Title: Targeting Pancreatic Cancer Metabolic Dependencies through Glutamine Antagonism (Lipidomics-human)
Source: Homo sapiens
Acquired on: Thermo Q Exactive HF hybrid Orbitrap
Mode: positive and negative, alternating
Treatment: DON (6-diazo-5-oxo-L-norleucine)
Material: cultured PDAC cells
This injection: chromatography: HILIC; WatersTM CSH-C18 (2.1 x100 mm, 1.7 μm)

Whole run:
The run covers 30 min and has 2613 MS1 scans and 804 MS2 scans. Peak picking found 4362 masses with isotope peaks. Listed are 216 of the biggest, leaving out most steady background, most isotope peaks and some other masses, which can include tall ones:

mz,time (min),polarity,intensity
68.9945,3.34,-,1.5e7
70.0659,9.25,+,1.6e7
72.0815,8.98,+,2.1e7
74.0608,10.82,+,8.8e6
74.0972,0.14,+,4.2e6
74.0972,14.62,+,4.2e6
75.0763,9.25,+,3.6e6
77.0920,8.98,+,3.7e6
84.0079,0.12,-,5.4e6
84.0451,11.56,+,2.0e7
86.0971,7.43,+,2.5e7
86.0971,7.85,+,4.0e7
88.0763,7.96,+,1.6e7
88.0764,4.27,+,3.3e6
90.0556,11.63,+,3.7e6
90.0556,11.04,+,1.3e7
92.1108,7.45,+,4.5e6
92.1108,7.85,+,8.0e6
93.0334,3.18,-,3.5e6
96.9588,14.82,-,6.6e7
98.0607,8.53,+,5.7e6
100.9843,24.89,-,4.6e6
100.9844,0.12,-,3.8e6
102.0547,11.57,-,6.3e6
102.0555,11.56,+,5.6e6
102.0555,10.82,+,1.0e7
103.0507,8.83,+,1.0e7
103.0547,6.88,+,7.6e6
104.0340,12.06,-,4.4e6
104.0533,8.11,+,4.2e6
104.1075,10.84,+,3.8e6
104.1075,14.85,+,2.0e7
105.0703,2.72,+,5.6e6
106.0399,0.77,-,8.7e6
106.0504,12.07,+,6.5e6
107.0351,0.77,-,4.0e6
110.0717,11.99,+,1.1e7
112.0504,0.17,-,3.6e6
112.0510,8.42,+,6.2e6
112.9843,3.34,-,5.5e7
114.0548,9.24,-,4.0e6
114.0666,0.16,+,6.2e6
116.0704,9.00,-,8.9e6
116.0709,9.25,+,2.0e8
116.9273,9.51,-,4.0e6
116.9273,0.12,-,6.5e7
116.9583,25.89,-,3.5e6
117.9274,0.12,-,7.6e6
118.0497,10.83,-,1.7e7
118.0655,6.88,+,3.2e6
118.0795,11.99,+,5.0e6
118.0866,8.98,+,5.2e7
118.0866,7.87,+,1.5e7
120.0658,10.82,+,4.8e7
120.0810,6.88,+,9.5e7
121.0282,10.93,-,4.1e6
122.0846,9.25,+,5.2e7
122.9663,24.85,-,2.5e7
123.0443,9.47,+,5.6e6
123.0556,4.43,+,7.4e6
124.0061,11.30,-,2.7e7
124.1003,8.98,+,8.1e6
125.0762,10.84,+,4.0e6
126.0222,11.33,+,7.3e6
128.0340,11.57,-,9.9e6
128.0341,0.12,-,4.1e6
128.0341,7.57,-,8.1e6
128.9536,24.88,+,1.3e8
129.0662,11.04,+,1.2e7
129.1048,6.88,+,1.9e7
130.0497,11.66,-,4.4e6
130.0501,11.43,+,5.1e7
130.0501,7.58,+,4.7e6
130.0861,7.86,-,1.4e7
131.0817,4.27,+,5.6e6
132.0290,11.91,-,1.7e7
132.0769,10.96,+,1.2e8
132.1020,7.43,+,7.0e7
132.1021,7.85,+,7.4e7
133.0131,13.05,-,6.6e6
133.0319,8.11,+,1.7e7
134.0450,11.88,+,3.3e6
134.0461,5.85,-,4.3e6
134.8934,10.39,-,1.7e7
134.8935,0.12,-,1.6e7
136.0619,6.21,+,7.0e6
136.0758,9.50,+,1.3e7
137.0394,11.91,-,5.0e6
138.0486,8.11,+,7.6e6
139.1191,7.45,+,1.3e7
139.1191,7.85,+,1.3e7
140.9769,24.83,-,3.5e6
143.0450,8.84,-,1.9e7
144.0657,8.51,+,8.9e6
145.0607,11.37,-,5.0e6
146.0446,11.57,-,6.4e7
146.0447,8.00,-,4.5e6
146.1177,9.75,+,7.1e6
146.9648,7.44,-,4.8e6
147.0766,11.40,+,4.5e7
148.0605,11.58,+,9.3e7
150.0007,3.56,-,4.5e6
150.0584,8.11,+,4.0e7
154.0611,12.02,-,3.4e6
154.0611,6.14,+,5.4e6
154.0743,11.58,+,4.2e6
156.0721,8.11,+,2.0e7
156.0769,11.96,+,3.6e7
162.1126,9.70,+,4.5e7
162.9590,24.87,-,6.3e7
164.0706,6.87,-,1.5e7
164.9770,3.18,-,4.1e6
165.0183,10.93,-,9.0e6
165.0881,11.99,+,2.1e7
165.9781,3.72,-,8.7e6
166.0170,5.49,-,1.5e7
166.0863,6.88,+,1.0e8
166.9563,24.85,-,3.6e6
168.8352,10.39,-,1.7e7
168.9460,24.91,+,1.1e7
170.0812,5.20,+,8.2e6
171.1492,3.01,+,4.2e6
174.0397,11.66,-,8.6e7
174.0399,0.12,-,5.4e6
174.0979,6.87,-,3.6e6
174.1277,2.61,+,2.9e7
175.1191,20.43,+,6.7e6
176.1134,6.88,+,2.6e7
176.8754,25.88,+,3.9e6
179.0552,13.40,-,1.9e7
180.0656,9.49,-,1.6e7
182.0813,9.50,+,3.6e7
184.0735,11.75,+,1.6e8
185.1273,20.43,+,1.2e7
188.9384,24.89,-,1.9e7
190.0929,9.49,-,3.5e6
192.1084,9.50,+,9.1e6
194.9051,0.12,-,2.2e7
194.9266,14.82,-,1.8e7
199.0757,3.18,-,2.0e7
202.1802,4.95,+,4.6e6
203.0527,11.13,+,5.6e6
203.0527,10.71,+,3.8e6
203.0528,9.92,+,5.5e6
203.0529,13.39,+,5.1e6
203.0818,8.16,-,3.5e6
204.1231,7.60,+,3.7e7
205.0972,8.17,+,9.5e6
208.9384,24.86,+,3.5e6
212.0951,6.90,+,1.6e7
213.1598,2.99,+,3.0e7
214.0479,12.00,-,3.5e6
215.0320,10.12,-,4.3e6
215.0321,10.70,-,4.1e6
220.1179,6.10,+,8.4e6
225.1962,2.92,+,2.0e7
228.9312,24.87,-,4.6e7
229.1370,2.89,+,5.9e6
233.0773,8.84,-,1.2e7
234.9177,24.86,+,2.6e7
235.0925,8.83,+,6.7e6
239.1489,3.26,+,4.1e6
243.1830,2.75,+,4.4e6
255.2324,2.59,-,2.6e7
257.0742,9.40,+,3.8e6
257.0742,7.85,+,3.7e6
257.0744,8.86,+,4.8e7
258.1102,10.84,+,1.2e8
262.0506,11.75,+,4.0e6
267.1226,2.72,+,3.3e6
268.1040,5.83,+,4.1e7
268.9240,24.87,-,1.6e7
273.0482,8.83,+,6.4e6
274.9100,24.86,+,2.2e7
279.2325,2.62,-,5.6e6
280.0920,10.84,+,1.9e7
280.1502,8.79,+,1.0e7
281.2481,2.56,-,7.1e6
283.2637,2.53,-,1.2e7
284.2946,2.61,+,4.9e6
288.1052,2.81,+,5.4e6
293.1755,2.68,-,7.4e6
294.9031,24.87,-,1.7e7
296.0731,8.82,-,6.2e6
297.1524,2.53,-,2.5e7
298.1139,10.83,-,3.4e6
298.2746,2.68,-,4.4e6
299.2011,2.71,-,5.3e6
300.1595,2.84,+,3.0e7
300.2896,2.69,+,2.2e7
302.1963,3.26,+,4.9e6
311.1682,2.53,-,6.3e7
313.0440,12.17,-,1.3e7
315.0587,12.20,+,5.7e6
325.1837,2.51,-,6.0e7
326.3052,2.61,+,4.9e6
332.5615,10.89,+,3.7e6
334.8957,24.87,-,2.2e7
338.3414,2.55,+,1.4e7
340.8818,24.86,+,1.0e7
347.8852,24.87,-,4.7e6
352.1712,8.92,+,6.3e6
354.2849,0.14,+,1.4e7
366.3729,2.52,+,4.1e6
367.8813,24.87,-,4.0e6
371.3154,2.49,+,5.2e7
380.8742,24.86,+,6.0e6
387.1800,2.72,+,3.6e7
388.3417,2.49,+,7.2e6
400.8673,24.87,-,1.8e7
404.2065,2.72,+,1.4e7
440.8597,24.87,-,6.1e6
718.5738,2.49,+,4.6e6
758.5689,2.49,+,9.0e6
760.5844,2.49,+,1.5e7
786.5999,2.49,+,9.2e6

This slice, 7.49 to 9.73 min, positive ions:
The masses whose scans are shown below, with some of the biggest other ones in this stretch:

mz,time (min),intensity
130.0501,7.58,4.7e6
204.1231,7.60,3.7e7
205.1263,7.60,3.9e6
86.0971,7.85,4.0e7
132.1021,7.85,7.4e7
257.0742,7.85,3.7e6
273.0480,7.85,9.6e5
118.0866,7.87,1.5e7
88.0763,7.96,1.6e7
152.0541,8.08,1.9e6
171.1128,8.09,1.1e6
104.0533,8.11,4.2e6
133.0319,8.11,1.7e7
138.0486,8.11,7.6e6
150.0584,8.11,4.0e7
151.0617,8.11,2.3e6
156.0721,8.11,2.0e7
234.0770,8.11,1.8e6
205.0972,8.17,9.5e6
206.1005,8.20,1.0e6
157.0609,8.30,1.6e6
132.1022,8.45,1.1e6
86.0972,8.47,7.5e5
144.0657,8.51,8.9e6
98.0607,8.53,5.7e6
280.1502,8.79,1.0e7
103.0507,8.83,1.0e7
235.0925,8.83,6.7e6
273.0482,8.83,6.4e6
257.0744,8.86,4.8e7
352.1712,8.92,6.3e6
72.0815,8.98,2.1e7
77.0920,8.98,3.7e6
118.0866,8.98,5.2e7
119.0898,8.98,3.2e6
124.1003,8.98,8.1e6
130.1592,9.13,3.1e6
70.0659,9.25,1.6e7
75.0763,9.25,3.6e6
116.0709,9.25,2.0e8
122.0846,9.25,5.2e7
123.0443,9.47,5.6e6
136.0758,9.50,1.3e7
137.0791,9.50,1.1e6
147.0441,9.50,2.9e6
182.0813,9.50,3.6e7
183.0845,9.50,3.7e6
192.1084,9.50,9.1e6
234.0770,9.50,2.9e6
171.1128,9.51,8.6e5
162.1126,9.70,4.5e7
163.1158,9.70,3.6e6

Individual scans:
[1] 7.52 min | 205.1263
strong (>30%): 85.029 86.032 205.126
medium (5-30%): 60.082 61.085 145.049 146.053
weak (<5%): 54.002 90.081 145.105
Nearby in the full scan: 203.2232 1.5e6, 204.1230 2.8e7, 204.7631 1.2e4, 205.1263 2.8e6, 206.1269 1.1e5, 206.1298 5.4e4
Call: The ion is C9H18NO4+. Confidence 0.98. Class: Carboxylic acids and derivatives. The selected precursor is its M+1 isotope peak.

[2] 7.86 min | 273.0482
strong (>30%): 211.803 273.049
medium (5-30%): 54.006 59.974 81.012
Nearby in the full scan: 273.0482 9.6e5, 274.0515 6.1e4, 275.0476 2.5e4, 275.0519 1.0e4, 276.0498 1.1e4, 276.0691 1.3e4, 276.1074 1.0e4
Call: Likely inorganic or metal-containing ion. Confidence 0.65.

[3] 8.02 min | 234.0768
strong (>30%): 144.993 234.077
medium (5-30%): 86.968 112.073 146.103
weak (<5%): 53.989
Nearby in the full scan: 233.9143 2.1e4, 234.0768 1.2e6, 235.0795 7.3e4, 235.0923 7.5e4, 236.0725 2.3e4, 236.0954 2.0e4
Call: Best ion formula, uncertain: C7H17NNaO4S+. Confidence 0.82. Class: Organic sulfonic acids and derivatives. This scan alone may not settle the call.
Annotated peaks: 112.073 C4H11NNaO+; 144.993 C3H6NaO3S+ (loss of C4H11NO); 234.077 C7H17NNaO4S+ (precursor)

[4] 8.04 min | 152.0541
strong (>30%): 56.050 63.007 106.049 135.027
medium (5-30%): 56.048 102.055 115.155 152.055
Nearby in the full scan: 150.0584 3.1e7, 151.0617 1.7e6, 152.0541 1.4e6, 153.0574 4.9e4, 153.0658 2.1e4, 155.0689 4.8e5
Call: Mass differences fit NH3 to 135.027, CH2O2 to 106.049.

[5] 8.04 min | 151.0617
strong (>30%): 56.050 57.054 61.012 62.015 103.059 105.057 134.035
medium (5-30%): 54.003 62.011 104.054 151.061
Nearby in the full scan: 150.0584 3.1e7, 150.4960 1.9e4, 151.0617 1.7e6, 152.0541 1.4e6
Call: The ion is C5H12NO2S+. The selected precursor is its M+1 isotope peak.

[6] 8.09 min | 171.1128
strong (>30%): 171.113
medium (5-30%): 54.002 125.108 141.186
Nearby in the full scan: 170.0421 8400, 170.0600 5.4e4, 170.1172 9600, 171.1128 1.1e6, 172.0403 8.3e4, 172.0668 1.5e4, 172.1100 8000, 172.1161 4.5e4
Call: C8H15N2O2+; most likely C8H14N2O2 as [M+H]+. No structure assigned. Confidence 0.79. Class: Carboxylic acids and derivatives.
Annotated peaks: 125.108 C7H13N2+ (loss of CH2O2); 171.113 C8H15N2O2+ (precursor)
Structure candidates for C8H14N2O2 [M+H]+, most likely first: O=C(O)C1NCCN2CCCC12: 11%; something else: 89%

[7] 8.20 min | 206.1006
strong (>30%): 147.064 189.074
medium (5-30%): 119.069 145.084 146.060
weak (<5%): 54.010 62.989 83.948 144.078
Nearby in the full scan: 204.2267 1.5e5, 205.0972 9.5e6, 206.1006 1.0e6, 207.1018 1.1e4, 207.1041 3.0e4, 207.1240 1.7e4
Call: Probably not a sample metabolite as such: magnesium adduct ion, MgC8H17NO2Na+. Confidence 0.74.

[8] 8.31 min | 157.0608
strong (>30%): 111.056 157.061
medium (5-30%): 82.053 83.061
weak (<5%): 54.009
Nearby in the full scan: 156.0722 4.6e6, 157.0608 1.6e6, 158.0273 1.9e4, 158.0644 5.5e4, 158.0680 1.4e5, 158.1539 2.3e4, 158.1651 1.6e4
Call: [M+H]+ of C6H8N2O3, probably O=C(O)C(O)Cc1c[nH]cn1. Confidence 0.81. Class: Azoles.
Annotated peaks: 83.061 C4H7N2+ from *Cc1c[nH]cn1; 111.056 C5H7N2O+ (loss of CH2O2); 157.061 C6H9N2O3+ (precursor)
Structure candidates for C6H8N2O3 [M+H]+, most likely first: O=C(O)C(O)Cc1c[nH]cn1: 81%; something else: 19%

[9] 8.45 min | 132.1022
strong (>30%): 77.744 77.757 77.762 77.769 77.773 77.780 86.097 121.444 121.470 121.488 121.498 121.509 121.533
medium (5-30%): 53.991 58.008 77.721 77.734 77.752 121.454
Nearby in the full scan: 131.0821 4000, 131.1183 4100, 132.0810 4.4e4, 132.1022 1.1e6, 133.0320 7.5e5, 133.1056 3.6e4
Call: C6H14NO2+; most likely C6H13NO2 as [M+H]+. No structure assigned. Some main peaks are unassigned, so the spectrum may be mixed.

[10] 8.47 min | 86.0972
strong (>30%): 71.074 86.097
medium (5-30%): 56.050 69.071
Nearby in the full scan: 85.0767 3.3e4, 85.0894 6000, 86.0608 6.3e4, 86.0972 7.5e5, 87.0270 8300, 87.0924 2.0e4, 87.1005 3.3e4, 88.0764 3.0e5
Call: Best ion formula, uncertain: C5H12N+. Confidence 0.84.
Annotated peaks: 56.050 C3H6N+ (loss of C2H6); 69.071 C5H9+ (loss of NH3); 86.097 C5H12N+ (precursor)
Structure candidates, most likely first: n,n,n-trimethylethenaminium, C=C[N+](C)(C)C as [M]+: 17%; diethyl(methanidylidene)azanium, [CH-]=[N+](CC)CC as [M+H]+: 7%; N-ethenyl-N-methylethanamine, C=CN(C)CC as [M+H]+: 3%; something else: 73%

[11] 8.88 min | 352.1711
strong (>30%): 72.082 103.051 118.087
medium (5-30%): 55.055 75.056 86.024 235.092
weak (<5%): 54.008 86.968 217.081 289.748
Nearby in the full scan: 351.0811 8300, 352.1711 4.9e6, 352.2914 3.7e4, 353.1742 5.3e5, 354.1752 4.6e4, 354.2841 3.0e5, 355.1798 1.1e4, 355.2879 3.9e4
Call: Ranked ion formulas (unconfirmed): C13H26N3O8+ 0.59. Top candidate: [M+H]+ of C13H25N3O8. Under C13H26N3O8+: fragments: 118.087 C5H12NO2+, 103.051 C3H7N2O2+, 86.024 C3H4NO2+, 75.056 C2H7N2O+, 72.082 C4H10N+, 55.055 C4H7+.

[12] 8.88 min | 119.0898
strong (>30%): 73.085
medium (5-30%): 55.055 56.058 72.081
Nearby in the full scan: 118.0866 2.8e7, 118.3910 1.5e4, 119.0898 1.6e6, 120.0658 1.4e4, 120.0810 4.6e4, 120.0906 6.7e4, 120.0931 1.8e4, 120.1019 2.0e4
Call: The ion is C5H12NO2+. The selected precursor is its M+1 isotope peak.

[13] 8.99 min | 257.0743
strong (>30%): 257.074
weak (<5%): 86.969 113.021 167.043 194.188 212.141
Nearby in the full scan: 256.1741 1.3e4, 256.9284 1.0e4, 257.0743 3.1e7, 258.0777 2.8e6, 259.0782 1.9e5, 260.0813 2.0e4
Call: Best ion formula, uncertain: C8H14N2NaO6+. Confidence 0.86.
Annotated peaks: 113.021 C3H6NaO3+; 167.043 C5H8N2NaO3+ (loss of C3H6O3); 257.074 C8H14N2NaO6+ (precursor)

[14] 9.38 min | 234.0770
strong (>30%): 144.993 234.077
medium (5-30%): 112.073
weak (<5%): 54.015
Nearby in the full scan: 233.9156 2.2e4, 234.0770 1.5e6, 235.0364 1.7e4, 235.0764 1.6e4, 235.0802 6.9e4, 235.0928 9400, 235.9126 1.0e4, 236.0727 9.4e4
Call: Best ion formula, uncertain: C7H17NNaO4S+. Confidence 0.84. Class: Organic sulfonic acids and derivatives.
Annotated peaks: 112.073 C4H11NNaO+; 144.993 C3H6NaO3S+ (loss of C4H11NO); 234.077 C7H17NNaO4S+ (precursor)
Structure candidates for C7H17NO4S [M+Na]+, most likely first: C[N+](C)(CCO)CCCS(=O)(=O)[O-]: 12%; 3-[[(2S)-1-hydroxybutan-2-yl]amino]propane-1-sulfonic acid, CCC(CO)NCCCS(=O)(=O)O: 3%; something else: 85%

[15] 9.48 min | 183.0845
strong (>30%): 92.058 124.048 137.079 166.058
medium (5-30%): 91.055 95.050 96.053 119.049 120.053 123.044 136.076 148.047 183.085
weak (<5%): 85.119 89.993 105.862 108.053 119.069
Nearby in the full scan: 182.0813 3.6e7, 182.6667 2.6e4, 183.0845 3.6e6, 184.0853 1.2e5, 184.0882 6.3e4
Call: The ion is C9H12NO3+. The selected precursor is its M+1 isotope peak.

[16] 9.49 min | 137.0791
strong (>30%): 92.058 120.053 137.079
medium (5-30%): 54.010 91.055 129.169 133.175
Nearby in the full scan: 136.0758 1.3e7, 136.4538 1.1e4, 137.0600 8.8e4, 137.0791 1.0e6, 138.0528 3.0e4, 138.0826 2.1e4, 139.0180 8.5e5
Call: The ion is C8H10NO+. The selected precursor is its M+1 isotope peak.

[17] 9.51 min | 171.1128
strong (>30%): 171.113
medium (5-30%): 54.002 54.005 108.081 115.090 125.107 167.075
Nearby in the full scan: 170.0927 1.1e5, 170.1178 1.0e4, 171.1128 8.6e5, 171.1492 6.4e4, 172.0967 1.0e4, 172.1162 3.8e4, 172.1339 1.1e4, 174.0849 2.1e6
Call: Best ion formula, uncertain: C8H15N2O2+. Confidence 0.90. Class: Carboxylic acids and derivatives.
Annotated peaks: 108.081 C7H10N+ (loss of CH5NO2); 125.107 C7H13N2+ (loss of CH2O2); 171.113 C8H15N2O2+ (precursor)
Structure candidates for C8H14N2O2 [M+H]+, most likely first: O=C(O)C1NCCN2CCCC12: 9%; O=C(O)C1NCC2NCCCC21: 5%; 3-[amino(methylamino)methylidene]-5-ethyloxolan-2-one, CCC1CC(=C(N)NC)C(=O)O1: 4%; something else: 82%

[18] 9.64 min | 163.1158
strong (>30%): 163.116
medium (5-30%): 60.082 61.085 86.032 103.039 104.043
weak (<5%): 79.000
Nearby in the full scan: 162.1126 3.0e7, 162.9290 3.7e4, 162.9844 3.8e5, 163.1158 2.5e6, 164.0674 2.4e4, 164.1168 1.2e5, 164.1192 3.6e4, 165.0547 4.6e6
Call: The ion is C7H16NO3+. The selected precursor is its M+1 isotope peak.

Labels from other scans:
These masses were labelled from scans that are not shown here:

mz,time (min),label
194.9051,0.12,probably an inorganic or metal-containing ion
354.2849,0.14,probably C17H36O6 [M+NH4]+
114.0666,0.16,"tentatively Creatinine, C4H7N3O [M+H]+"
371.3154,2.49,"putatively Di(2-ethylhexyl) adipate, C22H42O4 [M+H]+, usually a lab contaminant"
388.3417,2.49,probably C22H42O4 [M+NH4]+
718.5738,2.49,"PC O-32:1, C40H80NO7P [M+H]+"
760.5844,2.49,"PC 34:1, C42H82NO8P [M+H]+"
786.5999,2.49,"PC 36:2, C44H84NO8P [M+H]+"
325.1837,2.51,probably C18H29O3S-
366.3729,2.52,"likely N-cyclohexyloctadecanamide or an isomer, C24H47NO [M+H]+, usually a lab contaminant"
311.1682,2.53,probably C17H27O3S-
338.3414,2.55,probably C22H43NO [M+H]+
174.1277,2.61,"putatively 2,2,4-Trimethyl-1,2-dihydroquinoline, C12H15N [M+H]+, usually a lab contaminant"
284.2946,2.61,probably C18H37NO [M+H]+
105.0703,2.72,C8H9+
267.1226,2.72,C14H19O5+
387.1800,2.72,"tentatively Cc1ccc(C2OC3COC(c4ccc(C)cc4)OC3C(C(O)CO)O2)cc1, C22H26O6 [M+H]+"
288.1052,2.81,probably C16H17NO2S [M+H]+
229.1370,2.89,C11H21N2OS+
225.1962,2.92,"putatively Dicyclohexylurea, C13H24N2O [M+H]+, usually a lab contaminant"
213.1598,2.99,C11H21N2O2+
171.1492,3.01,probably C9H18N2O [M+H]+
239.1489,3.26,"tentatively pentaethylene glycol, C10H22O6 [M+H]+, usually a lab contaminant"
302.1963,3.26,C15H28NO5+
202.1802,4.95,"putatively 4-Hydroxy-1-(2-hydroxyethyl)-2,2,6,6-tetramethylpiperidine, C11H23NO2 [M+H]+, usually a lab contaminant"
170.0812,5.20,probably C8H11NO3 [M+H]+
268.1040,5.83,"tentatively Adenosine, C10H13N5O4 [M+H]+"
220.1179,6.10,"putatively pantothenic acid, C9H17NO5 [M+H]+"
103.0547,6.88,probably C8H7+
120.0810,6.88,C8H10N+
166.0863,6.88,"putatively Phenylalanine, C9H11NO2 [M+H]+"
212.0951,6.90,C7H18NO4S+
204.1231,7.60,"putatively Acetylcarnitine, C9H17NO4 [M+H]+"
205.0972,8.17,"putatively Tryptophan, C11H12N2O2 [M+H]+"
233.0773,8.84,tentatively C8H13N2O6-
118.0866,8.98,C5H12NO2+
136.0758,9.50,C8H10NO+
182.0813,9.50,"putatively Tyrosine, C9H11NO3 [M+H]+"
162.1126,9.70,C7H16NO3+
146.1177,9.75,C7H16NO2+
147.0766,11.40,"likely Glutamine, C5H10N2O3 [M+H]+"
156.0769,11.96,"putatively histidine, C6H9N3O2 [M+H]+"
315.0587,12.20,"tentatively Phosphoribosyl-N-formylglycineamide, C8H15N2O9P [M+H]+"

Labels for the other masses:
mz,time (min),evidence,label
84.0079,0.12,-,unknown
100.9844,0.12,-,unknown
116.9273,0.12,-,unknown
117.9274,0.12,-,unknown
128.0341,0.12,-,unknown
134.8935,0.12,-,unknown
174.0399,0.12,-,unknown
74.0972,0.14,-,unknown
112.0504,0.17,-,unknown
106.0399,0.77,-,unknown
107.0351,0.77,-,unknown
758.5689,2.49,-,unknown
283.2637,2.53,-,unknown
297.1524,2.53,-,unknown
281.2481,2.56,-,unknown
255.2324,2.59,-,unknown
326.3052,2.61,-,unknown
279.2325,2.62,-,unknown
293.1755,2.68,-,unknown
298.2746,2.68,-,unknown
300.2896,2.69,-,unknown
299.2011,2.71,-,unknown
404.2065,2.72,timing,probably [M+NH4]+ of the molecule that gives 387.1800 (C22H26O6)
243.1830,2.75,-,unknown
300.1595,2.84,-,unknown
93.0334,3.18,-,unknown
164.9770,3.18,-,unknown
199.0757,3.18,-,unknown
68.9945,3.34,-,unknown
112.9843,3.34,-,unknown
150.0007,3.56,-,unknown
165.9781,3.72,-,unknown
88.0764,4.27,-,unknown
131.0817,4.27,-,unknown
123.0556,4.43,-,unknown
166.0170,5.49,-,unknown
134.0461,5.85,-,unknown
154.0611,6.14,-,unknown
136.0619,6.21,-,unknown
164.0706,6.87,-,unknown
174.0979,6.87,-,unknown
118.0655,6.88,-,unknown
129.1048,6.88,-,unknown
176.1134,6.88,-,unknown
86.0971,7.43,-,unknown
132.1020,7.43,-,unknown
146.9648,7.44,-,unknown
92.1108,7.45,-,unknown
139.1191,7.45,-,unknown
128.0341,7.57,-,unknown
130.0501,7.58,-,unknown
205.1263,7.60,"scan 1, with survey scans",probably an isotope peak of 204.1231
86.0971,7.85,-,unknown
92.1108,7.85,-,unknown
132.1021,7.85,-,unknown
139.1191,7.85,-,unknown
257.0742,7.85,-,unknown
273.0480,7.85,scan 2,probably an inorganic or metal-containing ion
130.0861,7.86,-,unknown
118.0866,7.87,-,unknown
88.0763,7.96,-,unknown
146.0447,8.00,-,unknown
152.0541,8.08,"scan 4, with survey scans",probably an isotope peak of 150.0584
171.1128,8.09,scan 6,probably C8H14N2O2 [M+H]+
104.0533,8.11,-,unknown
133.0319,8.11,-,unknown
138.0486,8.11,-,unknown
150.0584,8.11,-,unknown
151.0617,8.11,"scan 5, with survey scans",probably an isotope peak of 150.0584
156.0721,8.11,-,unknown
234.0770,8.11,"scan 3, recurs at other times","tentatively C7H17NNaO4S+ (perhaps background, or a peak's tail)"
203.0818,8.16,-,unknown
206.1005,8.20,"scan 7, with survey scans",probably an isotope peak of 205.0972
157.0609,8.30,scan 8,"likely O=C(O)C(O)Cc1c[nH]cn1, C6H8N2O3 [M+H]+"
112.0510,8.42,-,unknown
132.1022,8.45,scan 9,probably C6H13NO2 [M+H]+ (the spectrum may be mixed)
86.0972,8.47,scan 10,tentatively C5H12N+
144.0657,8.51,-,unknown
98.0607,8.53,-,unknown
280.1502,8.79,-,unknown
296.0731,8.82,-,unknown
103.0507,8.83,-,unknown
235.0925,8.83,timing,probably [M+H]+ of the molecule that gives 257.0744 (tentatively C8H14N2O6)
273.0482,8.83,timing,probably [M+K]+ of the molecule that gives 257.0744 (tentatively C8H14N2O6)
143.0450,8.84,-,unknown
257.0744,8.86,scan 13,"tentatively C8H14N2NaO6+, which with 235.0925 and 273.0482 fits [M+Na]+ of C8H14N2O6"
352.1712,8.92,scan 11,unknown
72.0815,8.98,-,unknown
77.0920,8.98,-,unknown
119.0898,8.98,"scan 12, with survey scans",probably an isotope peak of 118.0866
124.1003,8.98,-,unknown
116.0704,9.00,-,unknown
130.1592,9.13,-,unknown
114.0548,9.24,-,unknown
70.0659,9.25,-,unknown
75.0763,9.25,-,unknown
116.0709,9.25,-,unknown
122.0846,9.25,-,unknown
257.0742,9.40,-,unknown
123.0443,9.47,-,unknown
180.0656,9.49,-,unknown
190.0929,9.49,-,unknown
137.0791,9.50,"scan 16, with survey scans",probably an isotope peak of 136.0758
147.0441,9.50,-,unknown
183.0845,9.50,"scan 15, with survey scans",probably an isotope peak of 182.0813
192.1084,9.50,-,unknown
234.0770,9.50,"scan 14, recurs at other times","tentatively C7H17NNaO4S+ (perhaps background, or a peak's tail)"
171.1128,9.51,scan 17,tentatively C8H15N2O2+
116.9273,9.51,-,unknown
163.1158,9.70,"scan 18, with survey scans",probably an isotope peak of 162.1126
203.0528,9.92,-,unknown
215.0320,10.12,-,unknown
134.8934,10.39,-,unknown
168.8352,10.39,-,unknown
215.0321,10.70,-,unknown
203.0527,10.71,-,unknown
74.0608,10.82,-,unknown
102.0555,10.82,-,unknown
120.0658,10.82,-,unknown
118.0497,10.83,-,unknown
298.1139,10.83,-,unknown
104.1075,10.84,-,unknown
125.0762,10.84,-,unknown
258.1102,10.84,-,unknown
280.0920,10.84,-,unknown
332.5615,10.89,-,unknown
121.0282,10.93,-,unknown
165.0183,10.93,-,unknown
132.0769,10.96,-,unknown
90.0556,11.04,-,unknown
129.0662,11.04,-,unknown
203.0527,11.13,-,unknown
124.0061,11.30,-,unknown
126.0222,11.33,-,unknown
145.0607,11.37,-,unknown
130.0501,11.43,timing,probably [M+H-NH3]+ of the molecule that gives 147.0766 (likely Glutamine)
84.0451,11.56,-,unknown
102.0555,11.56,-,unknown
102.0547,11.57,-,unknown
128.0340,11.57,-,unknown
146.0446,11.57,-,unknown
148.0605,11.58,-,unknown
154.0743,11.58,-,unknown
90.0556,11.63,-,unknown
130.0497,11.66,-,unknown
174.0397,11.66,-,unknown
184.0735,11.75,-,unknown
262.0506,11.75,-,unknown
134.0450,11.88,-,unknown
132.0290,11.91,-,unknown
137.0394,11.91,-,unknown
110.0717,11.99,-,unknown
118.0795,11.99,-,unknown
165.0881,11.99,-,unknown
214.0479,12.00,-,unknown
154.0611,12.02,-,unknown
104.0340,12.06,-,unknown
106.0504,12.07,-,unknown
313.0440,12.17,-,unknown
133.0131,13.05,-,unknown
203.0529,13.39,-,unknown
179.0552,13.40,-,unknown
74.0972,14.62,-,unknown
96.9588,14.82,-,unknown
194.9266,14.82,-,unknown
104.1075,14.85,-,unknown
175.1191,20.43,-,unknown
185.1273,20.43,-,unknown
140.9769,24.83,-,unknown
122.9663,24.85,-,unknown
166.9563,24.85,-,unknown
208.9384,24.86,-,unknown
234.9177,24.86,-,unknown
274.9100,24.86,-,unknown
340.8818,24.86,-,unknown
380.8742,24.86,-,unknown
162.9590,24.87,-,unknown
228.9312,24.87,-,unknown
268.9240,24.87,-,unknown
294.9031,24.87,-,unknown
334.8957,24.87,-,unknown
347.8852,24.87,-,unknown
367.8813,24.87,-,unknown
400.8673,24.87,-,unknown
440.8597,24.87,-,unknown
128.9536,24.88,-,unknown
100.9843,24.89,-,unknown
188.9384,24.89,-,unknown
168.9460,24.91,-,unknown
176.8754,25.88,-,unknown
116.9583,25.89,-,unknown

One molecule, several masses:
- At 2.72 min, 2 masses probably come from one molecule, tentatively Cc1ccc(C2OC3COC(c4ccc(C)cc4)OC3C(C(O)CO)O2)cc1 (C22H26O6): 387.1800 [M+H]+ and 404.2065 [M+NH4]+.
- At 8.86 min, 3 masses probably come from one molecule, C8H14N2O6: 257.0744 [M+Na]+, 235.0925 [M+H]+ and 273.0482 [M+K]+.
- At 11.40 min, 2 masses probably come from one molecule, likely Glutamine (C5H10N2O3): 147.0766 [M+H]+ and 130.0501 [M+H-NH3]+.